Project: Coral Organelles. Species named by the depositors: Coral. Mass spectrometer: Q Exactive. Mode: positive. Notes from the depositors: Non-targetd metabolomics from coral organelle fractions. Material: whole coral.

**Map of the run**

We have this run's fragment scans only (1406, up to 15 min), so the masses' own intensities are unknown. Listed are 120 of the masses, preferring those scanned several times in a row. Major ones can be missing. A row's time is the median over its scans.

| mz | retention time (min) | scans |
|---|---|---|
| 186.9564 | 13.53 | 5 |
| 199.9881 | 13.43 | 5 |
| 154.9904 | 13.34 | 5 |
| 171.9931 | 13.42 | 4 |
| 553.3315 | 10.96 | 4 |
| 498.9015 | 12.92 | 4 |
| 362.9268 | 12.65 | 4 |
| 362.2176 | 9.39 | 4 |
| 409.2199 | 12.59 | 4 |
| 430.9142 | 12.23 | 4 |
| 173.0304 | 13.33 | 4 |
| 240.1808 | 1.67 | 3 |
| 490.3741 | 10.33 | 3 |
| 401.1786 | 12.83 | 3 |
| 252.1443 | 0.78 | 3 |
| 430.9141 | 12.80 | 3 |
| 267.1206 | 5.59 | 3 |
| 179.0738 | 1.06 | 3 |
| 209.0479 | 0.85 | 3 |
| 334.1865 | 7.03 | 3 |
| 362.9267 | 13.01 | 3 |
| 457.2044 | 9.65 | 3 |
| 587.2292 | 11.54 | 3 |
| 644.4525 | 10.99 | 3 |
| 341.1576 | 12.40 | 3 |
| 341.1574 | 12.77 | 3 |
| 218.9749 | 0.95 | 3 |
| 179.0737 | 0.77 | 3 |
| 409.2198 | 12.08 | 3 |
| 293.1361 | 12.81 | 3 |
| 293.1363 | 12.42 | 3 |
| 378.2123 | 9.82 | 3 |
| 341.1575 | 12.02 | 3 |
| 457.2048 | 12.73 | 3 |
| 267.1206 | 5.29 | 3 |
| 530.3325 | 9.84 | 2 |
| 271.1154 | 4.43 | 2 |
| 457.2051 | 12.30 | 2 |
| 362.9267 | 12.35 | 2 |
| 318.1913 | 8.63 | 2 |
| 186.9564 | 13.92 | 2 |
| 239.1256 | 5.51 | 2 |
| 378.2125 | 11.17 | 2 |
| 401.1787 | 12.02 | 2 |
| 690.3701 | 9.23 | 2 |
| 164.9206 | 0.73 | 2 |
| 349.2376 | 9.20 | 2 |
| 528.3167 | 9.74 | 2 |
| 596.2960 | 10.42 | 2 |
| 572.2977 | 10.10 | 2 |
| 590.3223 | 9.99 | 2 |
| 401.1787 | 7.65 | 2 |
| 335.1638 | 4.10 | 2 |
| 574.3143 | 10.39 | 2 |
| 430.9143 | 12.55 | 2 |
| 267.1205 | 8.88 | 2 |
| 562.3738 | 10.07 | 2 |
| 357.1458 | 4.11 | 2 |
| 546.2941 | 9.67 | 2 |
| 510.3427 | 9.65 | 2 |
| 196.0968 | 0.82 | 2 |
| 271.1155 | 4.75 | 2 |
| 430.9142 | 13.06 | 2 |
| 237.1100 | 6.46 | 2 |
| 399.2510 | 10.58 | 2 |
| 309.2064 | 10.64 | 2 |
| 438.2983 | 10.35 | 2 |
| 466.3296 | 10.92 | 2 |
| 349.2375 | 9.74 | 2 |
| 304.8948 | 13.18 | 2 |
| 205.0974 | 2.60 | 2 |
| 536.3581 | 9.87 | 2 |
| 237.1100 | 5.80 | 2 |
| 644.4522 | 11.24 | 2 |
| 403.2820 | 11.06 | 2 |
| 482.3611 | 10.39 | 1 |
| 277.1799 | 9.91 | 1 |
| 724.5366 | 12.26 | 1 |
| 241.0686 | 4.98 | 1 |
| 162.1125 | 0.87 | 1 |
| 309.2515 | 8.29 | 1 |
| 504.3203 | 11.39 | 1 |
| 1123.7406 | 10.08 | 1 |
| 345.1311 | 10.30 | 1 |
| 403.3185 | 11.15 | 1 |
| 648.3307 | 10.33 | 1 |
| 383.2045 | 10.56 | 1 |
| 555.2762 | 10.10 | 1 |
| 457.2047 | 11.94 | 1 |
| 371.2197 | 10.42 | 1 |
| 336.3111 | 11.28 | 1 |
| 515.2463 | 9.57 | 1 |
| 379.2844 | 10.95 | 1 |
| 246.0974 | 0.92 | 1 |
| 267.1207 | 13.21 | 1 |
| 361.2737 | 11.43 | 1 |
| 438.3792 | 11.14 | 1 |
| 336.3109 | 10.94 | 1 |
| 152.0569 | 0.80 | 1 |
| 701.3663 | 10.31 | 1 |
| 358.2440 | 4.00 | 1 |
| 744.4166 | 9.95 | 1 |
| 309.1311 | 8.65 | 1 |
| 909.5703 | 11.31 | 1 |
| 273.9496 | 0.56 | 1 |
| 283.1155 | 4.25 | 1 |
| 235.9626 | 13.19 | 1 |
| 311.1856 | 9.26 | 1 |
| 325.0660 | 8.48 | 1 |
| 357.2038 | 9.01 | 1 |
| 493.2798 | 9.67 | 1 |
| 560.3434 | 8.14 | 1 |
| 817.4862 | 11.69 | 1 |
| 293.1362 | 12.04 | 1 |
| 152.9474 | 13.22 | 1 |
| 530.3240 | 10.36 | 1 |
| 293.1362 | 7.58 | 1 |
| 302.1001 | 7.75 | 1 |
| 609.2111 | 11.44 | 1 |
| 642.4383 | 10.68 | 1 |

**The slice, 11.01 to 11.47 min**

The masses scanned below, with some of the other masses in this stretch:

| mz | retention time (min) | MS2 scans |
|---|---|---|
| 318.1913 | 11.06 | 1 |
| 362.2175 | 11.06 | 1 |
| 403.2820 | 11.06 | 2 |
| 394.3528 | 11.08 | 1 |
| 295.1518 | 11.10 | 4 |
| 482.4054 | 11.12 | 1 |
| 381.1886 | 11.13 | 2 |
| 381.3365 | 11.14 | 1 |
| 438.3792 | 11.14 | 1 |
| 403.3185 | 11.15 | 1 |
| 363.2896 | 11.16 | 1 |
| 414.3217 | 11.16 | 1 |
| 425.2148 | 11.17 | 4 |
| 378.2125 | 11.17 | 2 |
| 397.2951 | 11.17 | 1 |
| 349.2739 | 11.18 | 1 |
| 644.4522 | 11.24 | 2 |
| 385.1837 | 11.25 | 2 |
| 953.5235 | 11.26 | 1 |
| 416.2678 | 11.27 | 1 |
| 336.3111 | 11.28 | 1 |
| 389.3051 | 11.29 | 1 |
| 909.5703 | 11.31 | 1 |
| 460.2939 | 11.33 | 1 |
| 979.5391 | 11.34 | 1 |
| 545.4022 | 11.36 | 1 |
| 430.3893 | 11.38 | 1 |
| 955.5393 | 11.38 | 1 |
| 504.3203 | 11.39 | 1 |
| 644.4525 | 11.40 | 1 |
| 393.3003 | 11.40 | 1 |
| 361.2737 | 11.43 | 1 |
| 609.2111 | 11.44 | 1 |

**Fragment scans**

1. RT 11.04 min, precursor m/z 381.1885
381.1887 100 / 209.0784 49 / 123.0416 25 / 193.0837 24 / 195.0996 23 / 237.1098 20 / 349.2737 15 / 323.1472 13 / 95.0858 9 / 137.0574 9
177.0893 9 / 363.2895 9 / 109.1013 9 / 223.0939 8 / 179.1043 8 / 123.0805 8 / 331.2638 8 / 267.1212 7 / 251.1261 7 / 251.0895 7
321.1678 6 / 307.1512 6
Likely formula C18H30O7 ([M+Na]+, ion C18H30NaO7+).
Fragment ions: 381.1887 C18H30NaO7+ (precursor); 323.1472 C15H24NaO6+; 321.1678 C16H26NaO5+; 307.1512 C15H24NaO5+; 267.1212 C12H20NaO5+; 251.1261 C12H20NaO4+; 251.0895 C11H16NaO5+; 237.1098 C11H18NaO4+; 223.0939 C10H16NaO4+; 209.0784 C9H14NaO4+; 195.0996 C9H16NaO3+; 193.0837 C9H14NaO3+; 179.1043 C9H16NaO2+; 177.0893 C9H14NaO2+; 137.0574 C6H10NaO2+; 109.1013 C8H13+; 95.0858 C7H11+

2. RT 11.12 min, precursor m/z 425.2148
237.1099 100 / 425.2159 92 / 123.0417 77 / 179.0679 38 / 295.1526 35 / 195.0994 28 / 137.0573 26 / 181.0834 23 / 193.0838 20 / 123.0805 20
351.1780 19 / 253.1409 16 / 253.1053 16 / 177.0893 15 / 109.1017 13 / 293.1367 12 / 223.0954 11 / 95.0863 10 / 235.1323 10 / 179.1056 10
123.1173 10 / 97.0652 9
Likely formula C20H34O8 ([M+Na]+, ion C20H34NaO8+).
Fragment ions: 425.2159 C20H34NaO8+ (precursor); 351.1780 C17H28NaO6+; 295.1526 C14H24NaO5+; 293.1367 C14H22NaO5+; 253.1409 C12H22NaO4+; 253.1053 C11H18NaO5+; 237.1099 C11H18NaO4+; 235.1323 C14H19O3+; 195.0994 C9H16NaO3+; 193.0838 C9H14NaO3+; 181.0834 C8H14NaO3+; 179.0679 C8H12NaO3+; 177.0893 C9H14NaO2+; 137.0573 C6H10NaO2+; 123.1173 C9H15+; 109.1017 C8H13+; 97.0652 C6H9O+; 95.0863 C7H11+

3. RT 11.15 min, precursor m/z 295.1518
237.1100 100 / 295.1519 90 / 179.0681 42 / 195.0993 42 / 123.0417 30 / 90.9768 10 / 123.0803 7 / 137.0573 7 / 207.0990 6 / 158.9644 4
Ion formula probably C14H24NaO5+.
Fragment ions: 295.1519 C14H24NaO5+ (precursor); 237.1100 C11H18NaO4+; 207.0990 C10H16NaO3+; 195.0993 C9H16NaO3+; 179.0681 C8H12NaO3+; 137.0573 C6H10NaO2+

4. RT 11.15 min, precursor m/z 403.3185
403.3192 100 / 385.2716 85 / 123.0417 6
Ion formula C24H44NaO3+; adduct and structure open. Another ion of the same compound would help confirm this.

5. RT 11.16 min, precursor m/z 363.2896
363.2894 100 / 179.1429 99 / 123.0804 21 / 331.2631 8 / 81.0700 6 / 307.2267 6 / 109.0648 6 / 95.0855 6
Ion formula C23H39O3+; adduct and structure open.
Fragment ions: 363.2894 C23H39O3+ (precursor); 331.2631 C22H35O2+; 307.2267 C19H31O3+; 179.1429 C12H19O+; 109.0648 C7H9O+; 95.0855 C7H11+; 81.0700 C6H9+

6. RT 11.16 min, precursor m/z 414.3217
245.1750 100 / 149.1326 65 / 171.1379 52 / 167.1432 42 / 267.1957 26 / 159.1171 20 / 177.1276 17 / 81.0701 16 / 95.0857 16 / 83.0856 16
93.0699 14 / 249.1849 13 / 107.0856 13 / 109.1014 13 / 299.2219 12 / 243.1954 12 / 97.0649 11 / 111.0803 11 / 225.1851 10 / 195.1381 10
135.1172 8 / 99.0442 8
Ion formula probably C23H44NO5+.
Fragment ions: 299.2219 C17H31O4+; 267.1957 C16H27O3+; 245.1750 C13H25O4+; 243.1954 C14H27O3+; 225.1851 C14H25O2+; 195.1381 C12H19O2+; 177.1276 C12H17O+; 171.1379 C10H19O2+; 167.1432 C11H19O+; 159.1171 C12H15+; 149.1326 C11H17+; 135.1172 C10H15+; 111.0803 C7H11O+; 109.1014 C8H13+; 107.0856 C8H11+; 99.0442 C5H7O2+; 97.0649 C6H9O+; 95.0857 C7H11+; 93.0699 C7H9+; 83.0856 C6H11+; 81.0701 C6H9+

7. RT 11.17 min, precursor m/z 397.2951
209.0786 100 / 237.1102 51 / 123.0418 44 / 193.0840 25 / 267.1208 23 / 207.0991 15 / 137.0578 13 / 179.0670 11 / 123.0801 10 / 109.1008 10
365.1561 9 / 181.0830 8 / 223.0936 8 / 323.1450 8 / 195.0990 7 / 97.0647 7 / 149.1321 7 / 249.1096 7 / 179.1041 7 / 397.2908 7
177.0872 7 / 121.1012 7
Ion formula probably C23H41O5+. Another ion of the same compound would help confirm this. Some main peaks are unassigned, so the spectrum may be mixed.

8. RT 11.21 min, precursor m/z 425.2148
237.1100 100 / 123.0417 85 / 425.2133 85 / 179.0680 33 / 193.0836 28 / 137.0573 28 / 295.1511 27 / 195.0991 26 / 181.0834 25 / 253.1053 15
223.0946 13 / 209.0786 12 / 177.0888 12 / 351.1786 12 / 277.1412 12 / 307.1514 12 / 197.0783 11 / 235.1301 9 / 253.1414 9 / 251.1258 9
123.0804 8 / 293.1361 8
Likely formula C20H34O8 ([M+Na]+, ion C20H34NaO8+).
Fragment ions: 425.2133 C20H34NaO8+ (precursor); 351.1786 C17H28NaO6+; 307.1514 C15H24NaO5+; 295.1511 C14H24NaO5+; 293.1361 C14H22NaO5+; 277.1412 C14H22NaO4+; 253.1414 C12H22NaO4+; 253.1053 C11H18NaO5+; 251.1258 C12H20NaO4+; 237.1100 C11H18NaO4+; 235.1301 C12H20NaO3+; 223.0946 C10H16NaO4+; 209.0786 C9H14NaO4+; 197.0783 C8H14NaO4+; 195.0991 C9H16NaO3+; 193.0836 C9H14NaO3+; 181.0834 C8H14NaO3+; 179.0680 C8H12NaO3+; 177.0888 C9H14NaO2+; 137.0573 C6H10NaO2+

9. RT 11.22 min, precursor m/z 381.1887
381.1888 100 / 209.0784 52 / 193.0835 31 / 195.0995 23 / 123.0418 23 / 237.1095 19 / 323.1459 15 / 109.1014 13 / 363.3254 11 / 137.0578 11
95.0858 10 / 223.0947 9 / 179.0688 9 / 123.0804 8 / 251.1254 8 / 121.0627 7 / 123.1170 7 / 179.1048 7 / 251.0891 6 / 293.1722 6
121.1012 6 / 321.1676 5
Likely formula C18H30O7 ([M+Na]+, ion C18H30NaO7+).
Fragment ions: 381.1888 C18H30NaO7+ (precursor); 323.1459 C15H24NaO6+; 321.1676 C16H26NaO5+; 293.1722 C15H26NaO4+; 251.1254 C12H20NaO4+; 251.0891 C11H16NaO5+; 237.1095 C11H18NaO4+; 223.0947 C10H16NaO4+; 209.0784 C9H14NaO4+; 195.0995 C9H16NaO3+; 193.0835 C9H14NaO3+; 179.1048 C9H16NaO2+; 179.0688 C8H12NaO3+; 137.0578 C6H10NaO2+; 123.1170 C9H15+; 121.1012 C9H13+; 121.0627 C6H10NaO+; 109.1014 C8H13+; 95.0858 C7H11+

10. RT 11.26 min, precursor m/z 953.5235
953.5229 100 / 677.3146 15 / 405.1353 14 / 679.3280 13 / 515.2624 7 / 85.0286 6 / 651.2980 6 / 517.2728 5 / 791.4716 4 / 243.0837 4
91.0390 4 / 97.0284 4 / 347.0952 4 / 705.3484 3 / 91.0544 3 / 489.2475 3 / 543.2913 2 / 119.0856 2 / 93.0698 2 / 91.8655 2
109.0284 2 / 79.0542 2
Neutral losses: C6H10O5 to 791.4716. Small ions: 119.0856 C9H11+, 109.0284 C6H5O2+, 97.0284 C5H5O2+, 93.0698 C7H9+, 91.0544 C7H7+, 91.0390 C3H7O3+, 85.0286 C4H5O2+, 79.0542 C6H7+. Commonly read as 91.0544 (benzyl or tropylium), though other structures fit. No formula scored well. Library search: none.

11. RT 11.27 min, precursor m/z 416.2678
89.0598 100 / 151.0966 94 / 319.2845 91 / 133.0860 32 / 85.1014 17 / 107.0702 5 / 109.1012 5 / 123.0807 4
Tentatively 2-[2-(2-dodecoxyethoxy)ethoxy]ethyl hydrogen sulfate, CCCCCCCCCCCCOCCOCCOCCOS(=O)(=O)O or a related isomer (C18H38O7S, [M+NH4]+).
Fragment ions: 319.2845 C18H39O4+; 151.0966 C6H15O4+; 133.0860 C6H13O3+; 109.1012 C8H13+; 107.0702 C4H11O3+; 89.0598 C4H9O2+; 85.1014 C6H13+

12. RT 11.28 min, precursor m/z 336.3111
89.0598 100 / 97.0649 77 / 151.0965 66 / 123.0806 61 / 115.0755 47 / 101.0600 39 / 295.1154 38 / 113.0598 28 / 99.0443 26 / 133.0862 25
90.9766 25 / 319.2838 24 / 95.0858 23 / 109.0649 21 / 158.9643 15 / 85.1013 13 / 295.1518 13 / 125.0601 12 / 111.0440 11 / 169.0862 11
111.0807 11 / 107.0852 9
[M+NH4]+ of C18H38O4; probably Triethylene Glycol Monododecyl Ether, CCCCCCCCCCCCOCCOCCOCCO or a near isomer.
Ranked candidates for C18H38O4 [M+NH4]+: Triethylene Glycol Monododecyl Ether, CCCCCCCCCCCCOCCOCCOCCO: 0.35; none of these: 0.65
Fragment ions: 319.2838 C18H39O4+; 151.0965 C6H15O4+; 115.0755 C6H11O2+; 113.0598 C6H9O2+; 111.0807 C7H11O+; 109.0649 C7H9O+; 107.0852 C8H11+; 101.0600 C5H9O2+; 99.0443 C5H7O2+; 97.0649 C6H9O+; 95.0858 C7H11+; 85.1013 C6H13+

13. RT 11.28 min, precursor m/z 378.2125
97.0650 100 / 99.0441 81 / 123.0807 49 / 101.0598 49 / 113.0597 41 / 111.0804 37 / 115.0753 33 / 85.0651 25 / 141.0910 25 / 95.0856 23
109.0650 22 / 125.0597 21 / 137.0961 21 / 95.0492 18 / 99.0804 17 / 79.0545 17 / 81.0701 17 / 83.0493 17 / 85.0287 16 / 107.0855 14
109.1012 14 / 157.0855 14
Ion formula C17H32NO8+; adduct and structure open.
Ranked candidates for C17H28O8 [M+NH4]+: C(OCC(COCC1CO1)(COCC1CO1)COCC1CO1)C1CO1: 0.25; none of these: 0.75
Fragment ions: 157.0855 C8H13O3+; 141.0910 C8H13O2+; 137.0961 C9H13O+; 125.0597 C7H9O2+; 115.0753 C6H11O2+; 113.0597 C6H9O2+; 111.0804 C7H11O+; 109.1012 C8H13+; 109.0650 C7H9O+; 107.0855 C8H11+; 101.0598 C5H9O2+; 99.0804 C6H11O+; 99.0441 C5H7O2+; 97.0650 C6H9O+; 95.0856 C7H11+; 95.0492 C6H7O+; 85.0651 C5H9O+; 85.0287 C4H5O2+; 83.0493 C5H7O+; 81.0701 C6H9+; 79.0545 C6H7+

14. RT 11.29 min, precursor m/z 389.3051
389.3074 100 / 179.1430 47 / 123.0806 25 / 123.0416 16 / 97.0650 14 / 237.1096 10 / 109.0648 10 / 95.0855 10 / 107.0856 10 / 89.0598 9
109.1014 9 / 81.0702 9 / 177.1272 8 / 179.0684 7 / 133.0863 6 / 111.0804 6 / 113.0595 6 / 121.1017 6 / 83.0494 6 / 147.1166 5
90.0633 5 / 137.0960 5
Ion formula probably C25H41O3+.
Fragment ions: 389.3074 C25H41O3+ (precursor); 179.1430 C12H19O+; 177.1272 C12H17O+; 147.1166 C11H15+; 137.0960 C9H13O+; 121.1017 C9H13+; 113.0595 C6H9O2+; 111.0804 C7H11O+; 109.1014 C8H13+; 109.0648 C7H9O+; 107.0856 C8H11+; 97.0650 C6H9O+; 95.0855 C7H11+; 83.0494 C5H7O+; 81.0702 C6H9+

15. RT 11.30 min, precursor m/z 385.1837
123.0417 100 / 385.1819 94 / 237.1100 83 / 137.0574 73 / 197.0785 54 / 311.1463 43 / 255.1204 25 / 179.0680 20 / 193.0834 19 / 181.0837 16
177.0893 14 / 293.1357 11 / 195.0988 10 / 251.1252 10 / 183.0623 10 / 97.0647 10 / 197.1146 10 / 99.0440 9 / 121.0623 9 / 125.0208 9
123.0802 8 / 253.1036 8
Ion formula probably C17H30NaO8+.
Fragment ions: 385.1819 C17H30NaO8+ (precursor); 311.1463 C14H24NaO6+; 293.1357 C14H22NaO5+; 255.1204 C11H20NaO5+; 251.1252 C12H20NaO4+; 237.1100 C11H18NaO4+; 197.1146 C9H18NaO3+; 197.0785 C8H14NaO4+; 195.0988 C9H16NaO3+; 193.0834 C9H14NaO3+; 183.0623 C7H12NaO4+; 181.0837 C8H14NaO3+; 179.0680 C8H12NaO3+; 177.0893 C9H14NaO2+; 137.0574 C6H10NaO2+; 125.0208 C4H6NaO3+; 121.0623 C6H10NaO+; 99.0440 C5H7O2+; 97.0647 C6H9O+

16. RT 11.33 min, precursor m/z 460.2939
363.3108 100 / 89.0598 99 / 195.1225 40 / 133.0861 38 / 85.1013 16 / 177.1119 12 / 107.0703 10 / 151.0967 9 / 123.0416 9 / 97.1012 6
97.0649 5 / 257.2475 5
[M+NH4]+ of C20H42O8S; probably CCCCCCCCCCCCOCCOCCOCCOCCOS(=O)(=O)O or a near isomer. Class: Organic sulfuric acids and derivatives.
Fragment ions: 363.3108 C20H43O5+; 257.2475 C16H33O2+; 195.1225 C8H19O5+; 177.1119 C8H17O4+; 151.0967 C6H15O4+; 133.0861 C6H13O3+; 107.0703 C4H11O3+; 97.1012 C7H13+; 97.0649 C6H9O+; 89.0598 C4H9O2+; 85.1013 C6H13+

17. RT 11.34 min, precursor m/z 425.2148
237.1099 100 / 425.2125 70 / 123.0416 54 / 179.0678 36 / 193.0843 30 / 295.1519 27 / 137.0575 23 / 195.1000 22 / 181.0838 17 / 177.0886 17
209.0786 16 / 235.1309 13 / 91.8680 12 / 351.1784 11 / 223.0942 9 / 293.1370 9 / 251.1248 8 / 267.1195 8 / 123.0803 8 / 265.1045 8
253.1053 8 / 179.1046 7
Likely formula C20H34O8 ([M+Na]+, ion C20H34NaO8+).
Fragment ions: 425.2125 C20H34NaO8+ (precursor); 351.1784 C17H28NaO6+; 295.1519 C14H24NaO5+; 293.1370 C14H22NaO5+; 265.1045 C12H18NaO5+; 253.1053 C11H18NaO5+; 251.1248 C12H20NaO4+; 237.1099 C11H18NaO4+; 235.1309 C12H20NaO3+; 223.0942 C10H16NaO4+; 209.0786 C9H14NaO4+; 195.1000 C9H16NaO3+; 193.0843 C9H14NaO3+; 181.0838 C8H14NaO3+; 179.1046 C9H16NaO2+; 179.0678 C8H12NaO3+; 177.0886 C9H14NaO2+; 137.0575 C6H10NaO2+

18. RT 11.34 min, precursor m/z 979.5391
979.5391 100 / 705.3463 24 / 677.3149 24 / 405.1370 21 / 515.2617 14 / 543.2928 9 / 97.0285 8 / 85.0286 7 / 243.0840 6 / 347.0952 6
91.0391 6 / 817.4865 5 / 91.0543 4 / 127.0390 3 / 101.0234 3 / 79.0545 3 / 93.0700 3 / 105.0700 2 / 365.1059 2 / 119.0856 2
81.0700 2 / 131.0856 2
Neutral losses: C6H10O5 to 817.4865. Small ions: 131.0856 C10H11+, 127.0390 C6H7O3+, 119.0856 C9H11+, 105.0700 C8H9+, 101.0234 C4H5O3+, 97.0285 C5H5O2+, 93.0700 C7H9+, 91.0543 C7H7+, 91.0391 C3H7O3+, 85.0286 C4H5O2+, 81.0700 C6H9+, 79.0545 C6H7+. Commonly read as 91.0543 (benzyl or tropylium), though other structures fit. No formula scored well. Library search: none.

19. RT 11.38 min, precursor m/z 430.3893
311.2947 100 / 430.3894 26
Ion formula C25H52NO4+; adduct and structure open.
Fragment ions: 430.3894 C25H52NO4+ (precursor); 311.2947 C20H39O2+

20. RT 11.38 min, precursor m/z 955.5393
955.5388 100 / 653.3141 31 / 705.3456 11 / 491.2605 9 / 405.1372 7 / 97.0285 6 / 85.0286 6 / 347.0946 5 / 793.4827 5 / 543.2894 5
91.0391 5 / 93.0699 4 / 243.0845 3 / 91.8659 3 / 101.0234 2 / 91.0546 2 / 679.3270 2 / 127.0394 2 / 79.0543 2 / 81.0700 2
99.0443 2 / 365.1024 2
Small ions: 127.0394 C6H7O3+, 101.0234 C4H5O3+, 99.0443 C5H7O2+, 97.0285 C5H5O2+, 93.0699 C7H9+, 91.0546 C7H7+, 91.0391 C3H7O3+, 85.0286 C4H5O2+, 81.0700 C6H9+, 79.0543 C6H7+. No formula scored well. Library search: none.

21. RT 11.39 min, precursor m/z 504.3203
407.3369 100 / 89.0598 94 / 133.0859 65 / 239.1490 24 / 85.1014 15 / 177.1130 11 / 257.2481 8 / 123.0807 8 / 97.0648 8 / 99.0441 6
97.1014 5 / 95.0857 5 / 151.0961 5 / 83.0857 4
[M+NH4]+ of C22H46O9S; probably C12-alkyl-5-ethoxy-sulfate, CCCCCCCCCCCCOCCOCCOCCOCCOCCOS(=O)(=O)O or a near isomer. Class: Organic sulfuric acids and derivatives.
Fragment ions: 407.3369 C22H47O6+; 257.2481 C16H33O2+; 239.1490 C10H23O6+; 177.1130 C8H17O4+; 151.0961 C6H15O4+; 133.0859 C6H13O3+; 99.0441 C5H7O2+; 97.1014 C7H13+; 97.0648 C6H9O+; 95.0857 C7H11+; 89.0598 C4H9O2+; 85.1014 C6H13+; 83.0857 C6H11+

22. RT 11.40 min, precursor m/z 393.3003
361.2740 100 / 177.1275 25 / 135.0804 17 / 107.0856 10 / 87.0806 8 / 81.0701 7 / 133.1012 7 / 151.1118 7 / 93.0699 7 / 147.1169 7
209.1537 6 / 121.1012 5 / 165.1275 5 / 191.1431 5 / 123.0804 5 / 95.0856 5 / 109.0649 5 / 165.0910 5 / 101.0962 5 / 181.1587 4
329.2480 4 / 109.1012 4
Ion formula C24H41O4+; adduct and structure open.
Fragment ions: 361.2740 C23H37O3+; 329.2480 C22H33O2+; 209.1537 C13H21O2+; 191.1431 C13H19O+; 181.1587 C12H21O+; 177.1275 C12H17O+; 165.1275 C11H17O+; 165.0910 C10H13O2+; 151.1118 C10H15O+; 147.1169 C11H15+; 135.0804 C9H11O+; 133.1012 C10H13+; 121.1012 C9H13+; 109.1012 C8H13+; 109.0649 C7H9O+; 107.0856 C8H11+; 101.0962 C6H13O+; 95.0856 C7H11+; 93.0699 C7H9+; 87.0806 C5H11O+; 81.0701 C6H9+

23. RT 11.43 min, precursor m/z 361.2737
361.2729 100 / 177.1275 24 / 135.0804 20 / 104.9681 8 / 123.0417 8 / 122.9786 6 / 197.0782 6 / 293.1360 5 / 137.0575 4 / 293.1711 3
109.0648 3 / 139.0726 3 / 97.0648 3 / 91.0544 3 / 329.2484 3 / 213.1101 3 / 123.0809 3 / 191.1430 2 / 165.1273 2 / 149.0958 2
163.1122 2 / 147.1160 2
Ion formula C23H37O3+; adduct and structure open. A better scan would help confirm this.
Fragment ions: 361.2729 C23H37O3+ (precursor); 329.2484 C22H33O2+; 191.1430 C13H19O+; 177.1275 C12H17O+; 165.1273 C11H17O+; 163.1122 C11H15O+; 149.0958 C10H13O+; 147.1160 C11H15+; 135.0804 C9H11O+; 109.0648 C7H9O+; 97.0648 C6H9O+; 91.0544 C7H7+

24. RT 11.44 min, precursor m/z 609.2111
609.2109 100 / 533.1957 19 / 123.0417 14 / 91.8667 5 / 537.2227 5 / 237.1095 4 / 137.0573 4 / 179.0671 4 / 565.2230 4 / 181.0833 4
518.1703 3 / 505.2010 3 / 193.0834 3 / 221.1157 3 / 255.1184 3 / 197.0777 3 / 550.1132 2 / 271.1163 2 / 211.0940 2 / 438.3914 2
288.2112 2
Ion formula probably C35H30N4NaO5+. Another ion of the same compound would help confirm this.
Fragment ions: 609.2109 C35H30N4NaO5+ (precursor); 565.2230 C34H30N4NaO3+; 533.1957 C33H26N4NaO2+; 271.1163 C12H16N4NaO2+; 237.1095 C11H18NaO4+; 221.1157 C11H18NaO3+; 211.0940 C9H16NaO4+; 197.0777 C8H14NaO4+; 193.0834 C9H14NaO3+; 181.0833 C8H14NaO3+; 137.0573 C6H10NaO2+

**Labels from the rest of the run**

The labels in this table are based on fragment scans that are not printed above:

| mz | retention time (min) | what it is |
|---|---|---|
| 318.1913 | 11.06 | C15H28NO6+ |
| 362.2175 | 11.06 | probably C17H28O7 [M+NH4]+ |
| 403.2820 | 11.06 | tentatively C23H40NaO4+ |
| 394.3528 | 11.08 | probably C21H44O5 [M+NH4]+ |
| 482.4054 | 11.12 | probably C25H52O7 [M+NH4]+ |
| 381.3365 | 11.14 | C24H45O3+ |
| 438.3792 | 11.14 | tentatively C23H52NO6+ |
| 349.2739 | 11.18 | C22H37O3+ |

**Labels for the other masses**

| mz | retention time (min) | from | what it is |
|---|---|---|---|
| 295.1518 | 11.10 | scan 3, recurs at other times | tentatively C14H24NaO5+ (perhaps background, or a peak's tail) |
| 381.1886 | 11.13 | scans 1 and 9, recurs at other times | probably C18H30O7 [M+Na]+ (perhaps background, or a peak's tail) |
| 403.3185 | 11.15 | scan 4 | probably C24H44NaO3+ |
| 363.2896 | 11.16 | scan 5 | C23H39O3+ |
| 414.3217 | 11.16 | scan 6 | tentatively C23H44NO5+ |
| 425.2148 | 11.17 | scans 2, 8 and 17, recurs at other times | probably C20H34O8 [M+Na]+ (perhaps background, or a peak's tail) |
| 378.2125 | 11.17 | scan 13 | C17H32NO8+ |
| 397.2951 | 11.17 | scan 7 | tentatively C23H41O5+ (the spectrum may be mixed) |
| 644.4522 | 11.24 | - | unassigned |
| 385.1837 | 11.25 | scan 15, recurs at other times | tentatively C17H30NaO8+ (perhaps background, or a peak's tail) |
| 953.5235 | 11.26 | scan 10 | unassigned |
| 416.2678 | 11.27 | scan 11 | tentatively 2-[2-(2-dodecoxyethoxy)ethoxy]ethyl hydrogen sulfate or an isomer, C18H38O7S [M+NH4]+, usually a lab contaminant |
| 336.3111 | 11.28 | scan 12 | likely Triethylene Glycol Monododecyl Ether or an isomer, C18H38O4 [M+NH4]+, usually a lab contaminant |
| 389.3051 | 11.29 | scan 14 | tentatively C25H41O3+ |
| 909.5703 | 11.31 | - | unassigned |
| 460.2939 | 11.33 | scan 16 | likely CCCCCCCCCCCCOCCOCCOCCOCCOS(=O)(=O)O or an isomer, C20H42O8S [M+NH4]+, usually a lab contaminant |
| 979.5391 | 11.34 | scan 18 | unassigned |
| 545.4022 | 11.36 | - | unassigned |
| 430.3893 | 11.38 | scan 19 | C25H52NO4+ |
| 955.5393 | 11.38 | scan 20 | unassigned |
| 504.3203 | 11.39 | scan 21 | likely C12-alkyl-5-ethoxy-sulfate or an isomer, C22H46O9S [M+NH4]+, usually a lab contaminant |
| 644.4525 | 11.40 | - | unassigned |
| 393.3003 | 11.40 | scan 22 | C24H41O4+ |
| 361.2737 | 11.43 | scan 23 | probably C23H37O3+ |
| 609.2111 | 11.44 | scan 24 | tentatively C35H30N4NaO5+ |